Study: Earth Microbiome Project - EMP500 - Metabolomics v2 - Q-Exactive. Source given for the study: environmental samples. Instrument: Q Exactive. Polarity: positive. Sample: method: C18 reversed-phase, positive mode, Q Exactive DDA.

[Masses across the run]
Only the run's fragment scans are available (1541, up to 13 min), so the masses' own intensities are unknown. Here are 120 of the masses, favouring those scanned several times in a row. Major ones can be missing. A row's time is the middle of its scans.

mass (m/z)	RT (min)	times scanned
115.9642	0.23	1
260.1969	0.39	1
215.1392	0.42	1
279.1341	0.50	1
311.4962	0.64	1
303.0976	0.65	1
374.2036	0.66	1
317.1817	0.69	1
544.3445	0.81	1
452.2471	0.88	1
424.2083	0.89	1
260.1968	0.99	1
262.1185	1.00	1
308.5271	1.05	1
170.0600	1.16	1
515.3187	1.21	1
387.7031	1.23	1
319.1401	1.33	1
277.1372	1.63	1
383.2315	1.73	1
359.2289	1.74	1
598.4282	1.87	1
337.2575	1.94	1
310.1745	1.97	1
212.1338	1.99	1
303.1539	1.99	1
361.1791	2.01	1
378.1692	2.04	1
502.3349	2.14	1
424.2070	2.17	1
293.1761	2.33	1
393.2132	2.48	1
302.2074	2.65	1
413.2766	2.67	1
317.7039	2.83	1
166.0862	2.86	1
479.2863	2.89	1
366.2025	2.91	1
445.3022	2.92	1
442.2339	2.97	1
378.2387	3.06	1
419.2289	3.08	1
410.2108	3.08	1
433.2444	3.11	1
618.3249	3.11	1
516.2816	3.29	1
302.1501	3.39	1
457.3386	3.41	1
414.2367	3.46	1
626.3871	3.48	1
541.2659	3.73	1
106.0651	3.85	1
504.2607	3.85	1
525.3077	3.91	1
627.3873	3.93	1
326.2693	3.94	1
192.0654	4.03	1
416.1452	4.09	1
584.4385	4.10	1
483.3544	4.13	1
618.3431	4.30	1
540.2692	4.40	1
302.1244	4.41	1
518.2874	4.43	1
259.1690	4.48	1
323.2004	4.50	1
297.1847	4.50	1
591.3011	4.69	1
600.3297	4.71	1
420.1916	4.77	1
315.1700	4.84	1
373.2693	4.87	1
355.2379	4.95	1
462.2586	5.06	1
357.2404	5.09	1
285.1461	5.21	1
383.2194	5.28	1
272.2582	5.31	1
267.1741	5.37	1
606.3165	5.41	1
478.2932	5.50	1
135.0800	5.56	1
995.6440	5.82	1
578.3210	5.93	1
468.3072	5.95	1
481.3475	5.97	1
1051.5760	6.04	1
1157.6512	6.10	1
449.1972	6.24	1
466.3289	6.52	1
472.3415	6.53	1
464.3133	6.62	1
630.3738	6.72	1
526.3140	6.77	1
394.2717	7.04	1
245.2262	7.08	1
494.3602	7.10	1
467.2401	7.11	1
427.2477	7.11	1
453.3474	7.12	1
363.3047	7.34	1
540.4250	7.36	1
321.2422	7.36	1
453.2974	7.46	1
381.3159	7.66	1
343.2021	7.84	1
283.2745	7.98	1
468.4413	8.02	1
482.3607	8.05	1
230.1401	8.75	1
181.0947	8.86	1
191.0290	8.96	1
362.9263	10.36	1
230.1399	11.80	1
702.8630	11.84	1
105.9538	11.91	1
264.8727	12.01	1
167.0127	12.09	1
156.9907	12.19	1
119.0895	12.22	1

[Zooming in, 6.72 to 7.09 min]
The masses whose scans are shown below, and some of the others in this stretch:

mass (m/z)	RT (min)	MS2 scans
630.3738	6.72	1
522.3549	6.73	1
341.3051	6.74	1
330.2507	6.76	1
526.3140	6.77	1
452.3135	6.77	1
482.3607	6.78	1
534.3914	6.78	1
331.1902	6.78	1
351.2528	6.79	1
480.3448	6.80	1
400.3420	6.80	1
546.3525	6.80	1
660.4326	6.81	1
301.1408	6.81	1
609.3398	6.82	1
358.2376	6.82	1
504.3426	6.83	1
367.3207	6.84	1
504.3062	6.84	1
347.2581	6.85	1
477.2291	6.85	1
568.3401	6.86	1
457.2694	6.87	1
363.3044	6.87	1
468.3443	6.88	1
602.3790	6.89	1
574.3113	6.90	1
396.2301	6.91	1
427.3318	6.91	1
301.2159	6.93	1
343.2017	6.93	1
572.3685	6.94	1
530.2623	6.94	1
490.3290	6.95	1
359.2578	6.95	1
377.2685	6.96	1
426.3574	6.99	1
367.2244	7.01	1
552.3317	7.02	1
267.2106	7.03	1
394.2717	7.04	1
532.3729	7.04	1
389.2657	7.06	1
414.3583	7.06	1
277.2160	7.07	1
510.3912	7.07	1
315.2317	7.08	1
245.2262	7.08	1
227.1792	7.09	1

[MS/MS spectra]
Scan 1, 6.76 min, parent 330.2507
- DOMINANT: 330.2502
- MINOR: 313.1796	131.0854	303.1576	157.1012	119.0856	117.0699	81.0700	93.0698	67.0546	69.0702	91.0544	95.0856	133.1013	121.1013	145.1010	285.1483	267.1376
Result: Ion formula probably C22H33O2+. What was isolated is the M+1 isotope of that ion. Estimated probability 0.82.

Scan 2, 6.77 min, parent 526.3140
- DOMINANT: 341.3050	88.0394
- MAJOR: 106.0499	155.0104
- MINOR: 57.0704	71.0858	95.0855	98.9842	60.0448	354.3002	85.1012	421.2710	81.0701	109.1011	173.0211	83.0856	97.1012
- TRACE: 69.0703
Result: Tentatively the lipid LPS 18:0 (C24H48NO9P, [M+H]+). Estimated probability 0.70.
Peak assignments:
- 421.2710 C21H42O6P+
- 354.3002 C21H40NO3+
- 341.3050 C21H41O3+
- 173.0211 C3H10O6P+
- 155.0104 C3H8O5P+
- 109.1011 C8H13+
- 106.0499 C3H8NO3+
- 98.9842 H4O4P+
- 97.1012 C7H13+
- 95.0855 C7H11+
- 88.0394 C3H6NO2+
- 85.1012 C6H13+
- 83.0856 C6H11+
- 81.0701 C6H9+
- 71.0858 C5H11+
- 69.0703 C5H9+
- 60.0448 C2H6NO+
- 57.0704 C4H9+

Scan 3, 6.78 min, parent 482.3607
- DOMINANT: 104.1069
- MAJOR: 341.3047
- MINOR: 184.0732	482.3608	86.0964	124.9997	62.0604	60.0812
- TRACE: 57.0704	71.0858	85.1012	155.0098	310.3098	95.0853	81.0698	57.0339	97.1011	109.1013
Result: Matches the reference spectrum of LPC O-16:0: C24H52NO6P, ion [M+H]+.
Peak assignments:
- 482.3608 C24H53NO6P+ (precursor)
- 184.0732 C5H15NO4P+
- 124.9997 C2H6O4P+
- 104.1069 C5H14NO+
- 86.0964 C5H12N+
- 85.1012 C6H13+
- 71.0858 C5H11+
- 60.0812 C3H10N+
- 57.0704 C4H9+

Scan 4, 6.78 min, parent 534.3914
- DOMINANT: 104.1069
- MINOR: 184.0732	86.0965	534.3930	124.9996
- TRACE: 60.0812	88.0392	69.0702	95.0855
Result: The ion is C28H57NO6P+. Estimated probability 0.99.
Peak assignments:
- 534.3930 C28H57NO6P+ (precursor)
- 184.0732 C5H15NO4P+
- 124.9996 C2H6O4P+
- 104.1069 C5H14NO+
- 86.0965 C5H12N+
- 60.0812 C3H10N+

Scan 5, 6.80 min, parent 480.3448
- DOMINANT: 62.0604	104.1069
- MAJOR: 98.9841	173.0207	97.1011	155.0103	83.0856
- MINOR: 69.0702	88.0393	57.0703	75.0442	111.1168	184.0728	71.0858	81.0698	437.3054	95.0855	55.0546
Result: Likely the lipid LPE O-19:1 (C24H50NO6P, [M+H]+). Estimated probability 0.77.
Peak assignments:
- 184.0728 C5H15NO4P+
- 173.0207 C3H10O6P+
- 155.0103 C3H8O5P+
- 111.1168 C8H15+
- 104.1069 C5H14NO+
- 98.9841 H4O4P+
- 97.1011 C7H13+
- 95.0855 C7H11+
- 88.0393 C3H6NO2+
- 83.0856 C6H11+
- 81.0698 C6H9+
- 75.0442 C3H7O2+
- 71.0858 C5H11+
- 69.0702 C5H9+
- 62.0604 C2H8NO+
- 57.0703 C4H9+
- 55.0546 C4H7+

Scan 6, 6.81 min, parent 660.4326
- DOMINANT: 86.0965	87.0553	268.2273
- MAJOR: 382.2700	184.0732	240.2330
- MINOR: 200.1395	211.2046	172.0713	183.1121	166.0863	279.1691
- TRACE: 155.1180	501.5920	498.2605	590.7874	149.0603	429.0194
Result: C35H58N5O7+; most likely C35H57N5O7 as [M+H]+. No structure assigned. Estimated probability 0.97.
Chance of each structure for C35H57N5O7 [M+H]+:
- 0.17 CCCCCCCCCCCCCC(=O)NCC(=O)NC(CC(N)=O)C(=O)NC(C(=O)NC(Cc1ccccc1)C(=O)O)C(C)CC (in silico)
- 0.83 none of these
Peak assignments:
- 382.2700 C20H36N3O4+
- 268.2273 C16H30NO2+
- 240.2330 C15H30NO+
- 200.1395 C9H18N3O2+
- 183.1121 C9H15N2O2+
- 172.0713 C6H10N3O3+
- 166.0863 C9H12NO2+
- 155.1180 C8H15N2O+
- 149.0603 C9H9O2+
- 87.0553 C3H7N2O+
- 86.0965 C5H12N+

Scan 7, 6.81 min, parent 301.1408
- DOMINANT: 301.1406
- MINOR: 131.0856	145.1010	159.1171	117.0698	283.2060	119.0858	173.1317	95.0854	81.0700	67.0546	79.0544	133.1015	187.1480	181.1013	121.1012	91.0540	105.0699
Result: C16H22NaO4+; most likely C16H22O4 as [M+Na]+. No structure assigned. Estimated probability 0.86.
Peak assignments:
- 301.1406 C16H22NaO4+ (precursor)
- 187.1480 C14H19+
- 181.1013 C14H13+
- 173.1317 C13H17+
- 159.1171 C12H15+
- 145.1010 C11H13+
- 133.1015 C10H13+
- 131.0856 C10H11+
- 121.1012 C9H13+
- 119.0858 C9H11+
- 117.0698 C9H9+
- 105.0699 C8H9+
- 95.0854 C7H11+
- 91.0540 C7H7+
- 81.0700 C6H9+
- 79.0544 C6H7+
- 67.0546 C5H7+

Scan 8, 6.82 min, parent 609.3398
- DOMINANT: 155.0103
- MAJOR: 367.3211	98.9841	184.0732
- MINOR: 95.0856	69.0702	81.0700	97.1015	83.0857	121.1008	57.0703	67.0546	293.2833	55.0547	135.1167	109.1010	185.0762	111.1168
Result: Tentatively the lipid LPI 20:1 (C29H55O12P, [M+H-H2O]+). Estimated probability 0.70.
Peak assignments:
- 367.3211 C23H43O3+
- 293.2833 C20H37O+
- 155.0103 C3H8O5P+
- 135.1167 C10H15+
- 121.1008 C9H13+
- 111.1168 C8H15+
- 109.1010 C8H13+
- 98.9841 H4O4P+
- 97.1015 C7H13+
- 95.0856 C7H11+
- 83.0857 C6H11+
- 81.0700 C6H9+
- 69.0702 C5H9+
- 67.0546 C5H7+
- 57.0703 C4H9+
- 55.0547 C4H7+

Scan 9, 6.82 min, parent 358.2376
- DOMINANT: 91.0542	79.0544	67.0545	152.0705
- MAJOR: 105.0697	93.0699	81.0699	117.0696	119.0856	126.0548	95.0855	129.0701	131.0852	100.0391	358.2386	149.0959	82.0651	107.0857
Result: The ion is C22H32NO3+. Estimated probability 1.00.
Peak assignments:
- 358.2386 C22H32NO3+ (precursor)
- 152.0705 C8H10NO2+
- 149.0959 C10H13O+
- 131.0852 C10H11+
- 129.0701 C10H9+
- 126.0548 C6H8NO2+
- 119.0856 C9H11+
- 117.0696 C9H9+
- 107.0857 C8H11+
- 105.0697 C8H9+
- 100.0391 C4H6NO2+
- 95.0855 C7H11+
- 93.0699 C7H9+
- 91.0542 C7H7+
- 82.0651 C5H8N+
- 81.0699 C6H9+
- 79.0544 C6H7+
- 67.0545 C5H7+

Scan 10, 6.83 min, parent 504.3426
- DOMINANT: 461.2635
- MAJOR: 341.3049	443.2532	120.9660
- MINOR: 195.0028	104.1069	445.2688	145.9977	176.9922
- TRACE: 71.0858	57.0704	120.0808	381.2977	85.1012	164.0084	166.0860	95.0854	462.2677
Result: Elutes with scan 3, and together they fit one molecule, C24H52NO6P, as [M+H]+ there and [M+Na]+ here. That would make the ion C24H52NNaO6P+.

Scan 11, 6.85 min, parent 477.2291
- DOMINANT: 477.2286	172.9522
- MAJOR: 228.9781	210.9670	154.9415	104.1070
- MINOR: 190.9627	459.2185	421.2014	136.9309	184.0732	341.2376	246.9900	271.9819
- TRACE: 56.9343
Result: Mass differences fit H2O to 459.2185. By mass alone: 104.1070 C5H14NO+.

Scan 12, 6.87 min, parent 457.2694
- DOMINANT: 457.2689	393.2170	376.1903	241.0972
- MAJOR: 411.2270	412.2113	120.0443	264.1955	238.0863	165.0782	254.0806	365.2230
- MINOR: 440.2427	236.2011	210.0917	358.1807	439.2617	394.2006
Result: Ion formula probably C26H37N2O5+. Estimated probability 0.54.
Peak assignments:
- 457.2689 C26H37N2O5+ (precursor)
- 440.2427 C26H34NO5+ (NH3 lost)
- 412.2113 C24H30NO5+ (C2H7N lost)
- 411.2270 C24H31N2O4+ (C2H6O lost)
- 394.2006 C24H28NO4+
- 393.2170 C24H29N2O3+
- 376.1903 C24H26NO3+
- 365.2230 C23H29N2O2+ (C3H8O3 lost)
- 358.1807 C24H24NO2+
- 264.1955 C16H26NO2+
- 254.0806 C15H12NO3+
- 241.0972 C14H13N2O2+
- 238.0863 C15H12NO2+
- 236.2011 C15H26NO+
- 210.0917 C14H12NO+
- 165.0782 C9H11NO2+•
- 120.0443 C7H6NO+

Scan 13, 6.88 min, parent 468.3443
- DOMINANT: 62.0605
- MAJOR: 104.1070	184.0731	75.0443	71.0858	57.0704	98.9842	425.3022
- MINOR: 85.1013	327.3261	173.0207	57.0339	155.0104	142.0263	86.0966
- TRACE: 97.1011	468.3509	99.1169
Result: The ion is C23H51NO6P+. Estimated probability 1.00. Likely class: Glycerophospholipids.
Peak assignments:
- 425.3022 C21H46O6P+ (C2H5N lost)
- 327.3261 C21H43O2+
- 184.0731 C5H15NO4P+
- 173.0207 C3H10O6P+
- 155.0104 C3H8O5P+
- 142.0263 C2H9NO4P+
- 104.1070 C5H14NO+
- 98.9842 H4O4P+
- 97.1011 C7H13+
- 86.0966 C5H12N+
- 85.1013 C6H13+
- 75.0443 C3H7O2+
- 71.0858 C5H11+
- 62.0605 C2H8NO+
- 57.0704 C4H9+
- 57.0339 C3H5O+

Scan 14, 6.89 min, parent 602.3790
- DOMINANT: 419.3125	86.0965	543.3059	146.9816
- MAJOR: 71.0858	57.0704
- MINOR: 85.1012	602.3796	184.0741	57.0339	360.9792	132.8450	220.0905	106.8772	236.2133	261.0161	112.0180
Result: C29H58NNaO8P+; most likely C29H58NO8P as [M+Na]+. No structure assigned. Estimated probability 0.90. Likely class: Glycerophospholipids.
Peak assignments:
- 602.3796 C29H58NNaO8P+ (precursor)
- 543.3059 C26H49NaO8P+ (C3H9N lost)
- 419.3125 C24H44NaO4+
- 146.9816 C2H5NaO4P+
- 86.0965 C5H12N+
- 85.1012 C6H13+
- 71.0858 C5H11+
- 57.0704 C4H9+
- 57.0339 C3H5O+

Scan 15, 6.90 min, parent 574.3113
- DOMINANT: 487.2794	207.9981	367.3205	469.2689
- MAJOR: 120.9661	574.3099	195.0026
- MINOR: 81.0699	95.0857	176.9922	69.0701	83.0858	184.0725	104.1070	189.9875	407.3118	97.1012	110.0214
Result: C26H50NNaO9P+; most likely C26H50NO9P as [M+Na]+. No structure assigned. Estimated probability 1.00.
Peak assignments:
- 574.3099 C26H50NNaO9P+ (precursor)
- 487.2794 C23H45NaO7P+ (C3H5NO2 lost)
- 469.2689 C23H43NaO6P+
- 407.3118 C23H44NaO4+
- 367.3205 C23H43O3+
- 207.9981 C3H8NNaO6P+
- 195.0026 C3H9NaO6P+
- 189.9875 C3H6NNaO5P+
- 176.9922 C3H7NaO5P+
- 110.0214 C3H5NNaO2+
- 104.1070 C5H14NO+
- 97.1012 C7H13+
- 95.0857 C7H11+
- 83.0858 C6H11+
- 81.0699 C6H9+
- 69.0701 C5H9+

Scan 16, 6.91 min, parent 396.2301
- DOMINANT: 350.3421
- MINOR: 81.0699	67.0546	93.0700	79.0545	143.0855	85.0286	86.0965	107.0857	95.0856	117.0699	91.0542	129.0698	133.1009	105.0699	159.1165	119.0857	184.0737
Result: By mass alone: 159.1165 C12H15+, 143.0855 C11H11+, 133.1009 C10H13+, 129.0698 C10H9+, 119.0857 C9H11+, 117.0699 C9H9+, 107.0857 C8H11+, 105.0699 C8H9+, 95.0856 C7H11+, 93.0700 C7H9+, 91.0542 C7H7+, 86.0965 C5H12N+, 85.0286 C4H5O2+, 81.0699 C6H9+, 79.0545 C6H7+, 67.0546 C5H7+.

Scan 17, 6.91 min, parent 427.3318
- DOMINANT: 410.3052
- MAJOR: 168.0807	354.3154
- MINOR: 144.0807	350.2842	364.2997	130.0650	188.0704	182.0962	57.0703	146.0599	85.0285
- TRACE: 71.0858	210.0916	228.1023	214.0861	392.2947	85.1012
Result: The ion is C27H43N2O2+. Estimated probability 0.95.
Peak assignments:
- 410.3052 C27H40NO2+ (NH3 lost)
- 364.2997 C26H38N+ (CH5NO2 lost)
- 354.3154 C25H40N+ (C2H3NO2 lost)
- 350.2842 C25H36N+ (C2H7NO2 lost)
- 188.0704 C11H10NO2+
- 182.0962 C13H12N+
- 168.0807 C12H10N+
- 146.0599 C9H8NO+
- 144.0807 C10H10N+
- 130.0650 C9H8N+
- 85.0285 C4H5O2+
- 71.0858 C5H11+
- 57.0703 C4H9+

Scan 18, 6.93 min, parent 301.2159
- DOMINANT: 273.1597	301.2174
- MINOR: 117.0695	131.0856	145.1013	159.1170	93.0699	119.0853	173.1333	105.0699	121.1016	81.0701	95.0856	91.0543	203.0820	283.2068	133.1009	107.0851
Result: Ion formula probably C20H29O2+.

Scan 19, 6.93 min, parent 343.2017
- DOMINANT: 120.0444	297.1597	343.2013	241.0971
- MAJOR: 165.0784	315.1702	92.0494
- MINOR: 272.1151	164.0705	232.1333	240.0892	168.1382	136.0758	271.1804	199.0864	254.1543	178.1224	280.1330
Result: C20H27N2O3+; most likely C20H26N2O3 as [M+H]+. No structure assigned. Estimated probability 0.95.
Peak assignments:
- 343.2013 C20H27N2O3+ (precursor)
- 315.1702 C18H23N2O3+ (C2H4 lost)
- 297.1597 C18H21N2O2+ (C2H6O lost)
- 280.1330 C18H18NO2+
- 272.1151 C15H16N2O3+•
- 271.1804 C17H23N2O+ (C3H4O2 lost)
- 254.1543 C17H20NO+ (C3H7NO2 lost)
- 241.0971 C14H13N2O2+
- 240.0892 C14H12N2O2+•
- 232.1333 C14H18NO2+
- 199.0864 C12H11N2O+
- 178.1224 C11H16NO+
- 168.1382 C10H18NO+
- 165.0784 C9H11NO2+•
- 164.0705 C9H10NO2+
- 136.0758 C8H10NO+
- 120.0444 C7H6NO+
- 92.0494 C6H6N+

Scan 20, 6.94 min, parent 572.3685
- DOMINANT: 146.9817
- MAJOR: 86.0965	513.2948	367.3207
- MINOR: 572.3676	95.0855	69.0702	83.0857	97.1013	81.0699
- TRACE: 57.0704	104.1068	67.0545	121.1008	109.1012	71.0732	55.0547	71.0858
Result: C28H56NNaO7P+; most likely C28H56NO7P as [M+Na]+. No structure assigned. Estimated probability 0.97.
Peak assignments:
- 572.3676 C28H56NNaO7P+ (precursor)
- 513.2948 C25H47NaO7P+ (C3H9N lost)
- 367.3207 C23H43O3+
- 146.9817 C2H5NaO4P+
- 104.1068 C5H14NO+
- 97.1013 C7H13+
- 95.0855 C7H11+
- 86.0965 C5H12N+
- 83.0857 C6H11+
- 81.0699 C6H9+
- 69.0702 C5H9+
- 67.0545 C5H7+
- 57.0704 C4H9+

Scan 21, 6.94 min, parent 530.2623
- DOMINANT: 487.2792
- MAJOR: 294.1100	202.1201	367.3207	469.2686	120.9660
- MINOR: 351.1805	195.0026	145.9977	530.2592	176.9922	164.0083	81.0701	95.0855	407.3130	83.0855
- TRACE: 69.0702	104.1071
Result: By mass alone: 95.0855 C7H11+, 83.0855 C6H11+, 81.0701 C6H9+.

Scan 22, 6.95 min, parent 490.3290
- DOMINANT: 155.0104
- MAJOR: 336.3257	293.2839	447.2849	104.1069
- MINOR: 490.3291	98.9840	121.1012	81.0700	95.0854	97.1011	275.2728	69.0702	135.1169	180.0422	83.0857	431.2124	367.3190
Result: Ion formula probably C25H49NO6P+. Estimated probability 0.71.
Chance of each structure for C25H48NO6P [M+H]+:
- 0.13 CCCCCCCCC=CCCCCCCCCC#COCC(O)COP(=O)(O)OCCN
- 0.87 none of these
Peak assignments:
- 490.3291 C25H49NO6P+ (precursor)
- 336.3257 C22H42NO+
- 293.2839 C20H37O+
- 275.2728 C20H35+
- 180.0422 C5H11NO4P+
- 155.0104 C3H8O5P+
- 135.1169 C10H15+
- 121.1012 C9H13+
- 104.1069 C5H14NO+
- 98.9840 H4O4P+
- 97.1011 C7H13+
- 95.0854 C7H11+
- 83.0857 C6H11+
- 81.0700 C6H9+
- 69.0702 C5H9+

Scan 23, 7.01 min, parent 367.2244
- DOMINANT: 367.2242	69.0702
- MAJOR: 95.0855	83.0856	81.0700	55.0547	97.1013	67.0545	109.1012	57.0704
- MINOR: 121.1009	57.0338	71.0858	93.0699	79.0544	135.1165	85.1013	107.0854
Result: The ion is C22H32NaO3+. This ion alone may not settle the call. Estimated probability 0.92.
Peak assignments:
- 367.2242 C22H32NaO3+ (precursor)
- 135.1165 C10H15+
- 121.1009 C9H13+
- 109.1012 C8H13+
- 107.0854 C8H11+
- 97.1013 C7H13+
- 95.0855 C7H11+
- 93.0699 C7H9+
- 85.1013 C6H13+
- 83.0856 C6H11+
- 81.0700 C6H9+
- 79.0544 C6H7+
- 71.0858 C5H11+
- 69.0702 C5H9+
- 67.0545 C5H7+
- 57.0704 C4H9+
- 57.0338 C3H5O+
- 55.0547 C4H7+

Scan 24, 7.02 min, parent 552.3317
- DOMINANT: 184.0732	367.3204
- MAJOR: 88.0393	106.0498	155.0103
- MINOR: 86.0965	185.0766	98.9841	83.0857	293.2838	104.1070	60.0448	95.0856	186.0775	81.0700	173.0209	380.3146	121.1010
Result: Tentatively the lipid LPS 20:1 (C26H50NO9P, [M+H]+). Estimated probability 0.59.
Peak assignments:
- 380.3146 C23H42NO3+
- 367.3204 C23H43O3+
- 293.2838 C20H37O+
- 184.0732 C5H15NO4P+
- 173.0209 C3H10O6P+
- 155.0103 C3H8O5P+
- 121.1010 C9H13+
- 106.0498 C3H8NO3+
- 104.1070 C5H14NO+
- 98.9841 H4O4P+
- 95.0856 C7H11+
- 88.0393 C3H6NO2+
- 86.0965 C5H12N+
- 83.0857 C6H11+
- 81.0700 C6H9+
- 60.0448 C2H6NO+

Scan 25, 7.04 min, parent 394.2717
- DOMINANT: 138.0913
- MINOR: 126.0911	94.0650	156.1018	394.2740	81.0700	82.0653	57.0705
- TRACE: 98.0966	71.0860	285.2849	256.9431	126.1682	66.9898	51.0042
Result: Ion formula probably C24H37NNaO2+. This ion alone may not settle the call. Estimated probability 0.76.
Peak assignments:
- 394.2740 C24H37NNaO2+ (precursor)
- 156.1018 C8H14NO2+
- 138.0913 C8H12NO+
- 126.0911 C7H12NO+
- 98.0966 C6H12N+
- 94.0650 C6H8N+
- 82.0653 C5H8N+
- 81.0700 C6H9+
- 71.0860 C5H11+
- 57.0705 C4H9+

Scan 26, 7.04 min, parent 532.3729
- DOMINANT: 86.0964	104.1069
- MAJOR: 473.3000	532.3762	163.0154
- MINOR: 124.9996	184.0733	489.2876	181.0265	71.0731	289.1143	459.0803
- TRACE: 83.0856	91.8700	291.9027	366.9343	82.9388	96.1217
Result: Likely the lipid LPC O-18:0 (C26H56NO6P, [M+Na]+). This scan alone may not settle the call. Estimated probability 0.73.
Peak assignments:
- 532.3762 C26H56NNaO6P+ (precursor)
- 473.3000 C23H47NaO6P+ (C3H9N lost)
- 104.1069 C5H14NO+
- 86.0964 C5H12N+
- 83.0856 C6H11+

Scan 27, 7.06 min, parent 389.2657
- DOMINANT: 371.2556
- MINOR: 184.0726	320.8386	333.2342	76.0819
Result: Ion formula probably C22H38NaO4+. Estimated probability 0.80.
Peak assignments:
- 371.2556 C22H36NaO3+ (H2O lost)

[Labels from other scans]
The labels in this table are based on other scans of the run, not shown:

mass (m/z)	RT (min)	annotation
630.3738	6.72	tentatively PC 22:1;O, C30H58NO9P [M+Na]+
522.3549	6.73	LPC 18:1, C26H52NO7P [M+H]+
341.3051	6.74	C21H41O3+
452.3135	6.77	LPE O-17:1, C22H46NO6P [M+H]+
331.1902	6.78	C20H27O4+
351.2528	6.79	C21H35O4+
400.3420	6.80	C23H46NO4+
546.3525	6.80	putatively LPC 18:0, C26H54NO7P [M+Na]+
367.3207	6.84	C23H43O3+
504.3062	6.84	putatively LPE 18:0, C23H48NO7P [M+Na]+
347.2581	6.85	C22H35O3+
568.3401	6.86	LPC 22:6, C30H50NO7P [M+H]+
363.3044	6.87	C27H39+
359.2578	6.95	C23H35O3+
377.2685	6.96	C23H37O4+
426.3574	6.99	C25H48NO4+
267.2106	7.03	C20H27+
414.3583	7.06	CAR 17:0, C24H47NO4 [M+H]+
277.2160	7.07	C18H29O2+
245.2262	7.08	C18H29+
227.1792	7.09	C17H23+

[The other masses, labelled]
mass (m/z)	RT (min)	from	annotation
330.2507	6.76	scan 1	perhaps an isotope peak of C22H33O2+
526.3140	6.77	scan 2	tentatively LPS 18:0, C24H48NO9P [M+H]+
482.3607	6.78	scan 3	putatively LPC O-16:0, C24H52NO6P [M+H]+
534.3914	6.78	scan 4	C28H57NO6P+
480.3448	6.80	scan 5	likely LPE O-19:1, C24H50NO6P [M+H]+
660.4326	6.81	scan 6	probably C35H57N5O7 [M+H]+
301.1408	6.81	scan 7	probably C16H22O4 [M+Na]+
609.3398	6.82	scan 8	tentatively LPI 20:1, C29H55O12P [M+H-H2O]+
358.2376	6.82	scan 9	C22H32NO3+
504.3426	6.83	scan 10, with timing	probably [M+Na]+ of the molecule that gives 482.3607 (putatively LPC O-16:0)
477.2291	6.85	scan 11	unknown
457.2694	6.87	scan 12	tentatively C26H37N2O5+
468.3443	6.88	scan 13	C23H51NO6P+
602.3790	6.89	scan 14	probably C29H58NO8P [M+Na]+
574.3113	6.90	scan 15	probably C26H50NO9P [M+Na]+
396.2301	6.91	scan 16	unknown
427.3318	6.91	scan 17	C27H43N2O2+
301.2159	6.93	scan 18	tentatively C20H29O2+
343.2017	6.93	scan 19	probably C20H26N2O3 [M+H]+
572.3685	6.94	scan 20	probably C28H56NO7P [M+Na]+
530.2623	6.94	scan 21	unknown
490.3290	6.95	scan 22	tentatively C25H49NO6P+
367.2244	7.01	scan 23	probably C22H32NaO3+
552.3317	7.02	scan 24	tentatively LPS 20:1, C26H50NO9P [M+H]+
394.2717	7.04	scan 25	tentatively C24H37NNaO2+
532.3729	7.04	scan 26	likely LPC O-18:0, C26H56NO6P [M+Na]+
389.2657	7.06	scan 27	tentatively C22H38NaO4+
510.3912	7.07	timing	probably [M+H]+ of the molecule that gives 532.3729 (likely LPC O-18:0)
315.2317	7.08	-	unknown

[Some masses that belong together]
- At 6.78 min, 2 masses probably come from one molecule, putatively LPC O-16:0 (C24H52NO6P): 482.3607 [M+H]+ and 504.3426 [M+Na]+.
- At 7.04 min, 2 masses probably come from one molecule, likely LPC O-18:0 (C26H56NO6P): 532.3729 [M+Na]+ and 510.3912 [M+H]+.